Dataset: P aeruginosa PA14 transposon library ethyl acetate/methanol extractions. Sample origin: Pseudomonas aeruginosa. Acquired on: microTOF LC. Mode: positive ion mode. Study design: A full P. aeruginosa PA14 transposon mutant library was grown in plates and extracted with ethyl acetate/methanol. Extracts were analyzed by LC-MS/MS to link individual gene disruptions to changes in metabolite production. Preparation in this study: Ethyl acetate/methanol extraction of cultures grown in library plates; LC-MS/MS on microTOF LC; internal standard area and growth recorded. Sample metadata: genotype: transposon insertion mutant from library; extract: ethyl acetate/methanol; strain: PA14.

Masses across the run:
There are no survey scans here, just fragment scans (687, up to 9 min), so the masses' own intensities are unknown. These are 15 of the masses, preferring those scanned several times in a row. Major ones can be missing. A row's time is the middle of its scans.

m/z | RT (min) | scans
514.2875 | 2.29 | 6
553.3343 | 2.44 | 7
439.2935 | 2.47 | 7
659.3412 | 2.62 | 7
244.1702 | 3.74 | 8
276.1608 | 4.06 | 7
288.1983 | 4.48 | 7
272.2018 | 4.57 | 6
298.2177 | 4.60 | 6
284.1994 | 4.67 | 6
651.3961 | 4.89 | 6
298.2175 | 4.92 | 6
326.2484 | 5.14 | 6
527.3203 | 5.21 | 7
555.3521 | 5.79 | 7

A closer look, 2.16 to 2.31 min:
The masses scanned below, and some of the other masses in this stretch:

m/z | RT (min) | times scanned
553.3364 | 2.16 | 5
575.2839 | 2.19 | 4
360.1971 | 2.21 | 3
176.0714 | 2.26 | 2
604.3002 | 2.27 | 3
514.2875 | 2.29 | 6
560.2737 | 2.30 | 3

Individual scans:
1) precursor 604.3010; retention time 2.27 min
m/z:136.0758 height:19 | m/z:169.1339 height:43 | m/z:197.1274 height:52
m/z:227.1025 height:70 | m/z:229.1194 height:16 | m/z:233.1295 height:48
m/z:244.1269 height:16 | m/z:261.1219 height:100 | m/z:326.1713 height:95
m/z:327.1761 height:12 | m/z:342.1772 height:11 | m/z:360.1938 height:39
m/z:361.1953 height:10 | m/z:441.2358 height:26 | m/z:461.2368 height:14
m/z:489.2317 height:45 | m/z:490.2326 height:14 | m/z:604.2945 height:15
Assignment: Tentatively beta-casochemotide-1, CC(C)C(NC(=O)C1CCCN1C(=O)C(N)Cc1ccc(O)cc1)C(=O)NC(CCC(=O)O)C(=O)N1CCCC1C(=O)O or a related isomer (C29H41N5O9, [M+H]+). Estimated probability 0.51. Class: Polypeptides. A better scan would help confirm this.
Peak formulas, by exact mass: 136.0758 C8H10NO+; 169.1339 C9H17N2O+; 197.1274 C10H17N2O2+; 227.1025 C10H15N2O4+; 229.1194 C10H17N2O4+; 233.1295 C13H17N2O2+; 461.2368 C23H33N4O6+; 489.2317 C24H33N4O7+; 604.2945 precursor
Ranked candidates for C29H41N5O9 [M+H]+: beta-casochemotide-1, CC(C)C(NC(=O)C1CCCN1C(=O)C(N)Cc1ccc(O)cc1)C(=O)NC(CCC(=O)O)C(=O)N1CCCC1C(=O)O: 37%; none of these: 63%

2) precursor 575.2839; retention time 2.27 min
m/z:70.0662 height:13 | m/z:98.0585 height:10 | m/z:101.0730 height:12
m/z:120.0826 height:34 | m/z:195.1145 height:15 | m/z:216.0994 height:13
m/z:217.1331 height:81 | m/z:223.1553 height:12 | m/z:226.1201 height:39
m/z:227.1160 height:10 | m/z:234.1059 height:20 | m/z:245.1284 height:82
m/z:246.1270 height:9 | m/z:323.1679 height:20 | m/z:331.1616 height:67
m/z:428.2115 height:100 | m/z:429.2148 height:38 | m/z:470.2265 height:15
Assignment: Tentatively NC(=O)CCC(NC(=O)C1CCCN1C(=O)C1CCCN1C(=O)C(N)Cc1ccccc1)C(=O)NC(CO)C(=O)O or a related isomer (C27H38N6O8, [M+H]+). A better scan would help confirm this. Estimated probability 0.54.
Peak formulas, by exact mass: 70.0662 C4H8N+; 120.0826 C8H10N+; 217.1331 C13H17N2O+; 234.1059 C8H16N3O5+; 245.1284 C14H17N2O2+; 246.1270 C18H16N+

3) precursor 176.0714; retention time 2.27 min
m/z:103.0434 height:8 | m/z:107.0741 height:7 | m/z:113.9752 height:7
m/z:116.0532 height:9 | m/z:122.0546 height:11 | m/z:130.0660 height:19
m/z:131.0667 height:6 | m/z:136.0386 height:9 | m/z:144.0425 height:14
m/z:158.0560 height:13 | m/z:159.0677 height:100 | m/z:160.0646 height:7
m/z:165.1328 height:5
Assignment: Ion formula probably C10H10NO2+. Estimated probability 0.58. Class: Quinolines and derivatives.
Peak formulas, by exact mass: 130.0660 C9H8N+; 136.0386 C7H6NO2+; 144.0425 C9H6NO+
Ranked candidates for C10H9NO2 [M+H]+: 6-Methoxyquinoline N-oxide, COc1ccc2c(ccc[n+]2[O-])c1: 17%; none of these: 83%

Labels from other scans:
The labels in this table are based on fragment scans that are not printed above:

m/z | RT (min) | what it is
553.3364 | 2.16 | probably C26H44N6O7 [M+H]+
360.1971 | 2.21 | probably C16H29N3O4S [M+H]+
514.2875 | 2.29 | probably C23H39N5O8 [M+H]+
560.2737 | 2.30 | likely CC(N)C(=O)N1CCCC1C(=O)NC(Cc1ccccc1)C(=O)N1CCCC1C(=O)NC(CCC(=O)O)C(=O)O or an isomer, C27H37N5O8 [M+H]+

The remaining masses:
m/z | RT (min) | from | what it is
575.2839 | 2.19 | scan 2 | tentatively NC(=O)CCC(NC(=O)C1CCCN1C(=O)C1CCCN1C(=O)C(N)Cc1ccccc1)C(=O)NC(CO)C(=O)O or an isomer, C27H38N6O8 [M+H]+
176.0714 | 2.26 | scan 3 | tentatively C10H10NO2+
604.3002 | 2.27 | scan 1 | tentatively beta-casochemotide-1 or an isomer, C29H41N5O9 [M+H]+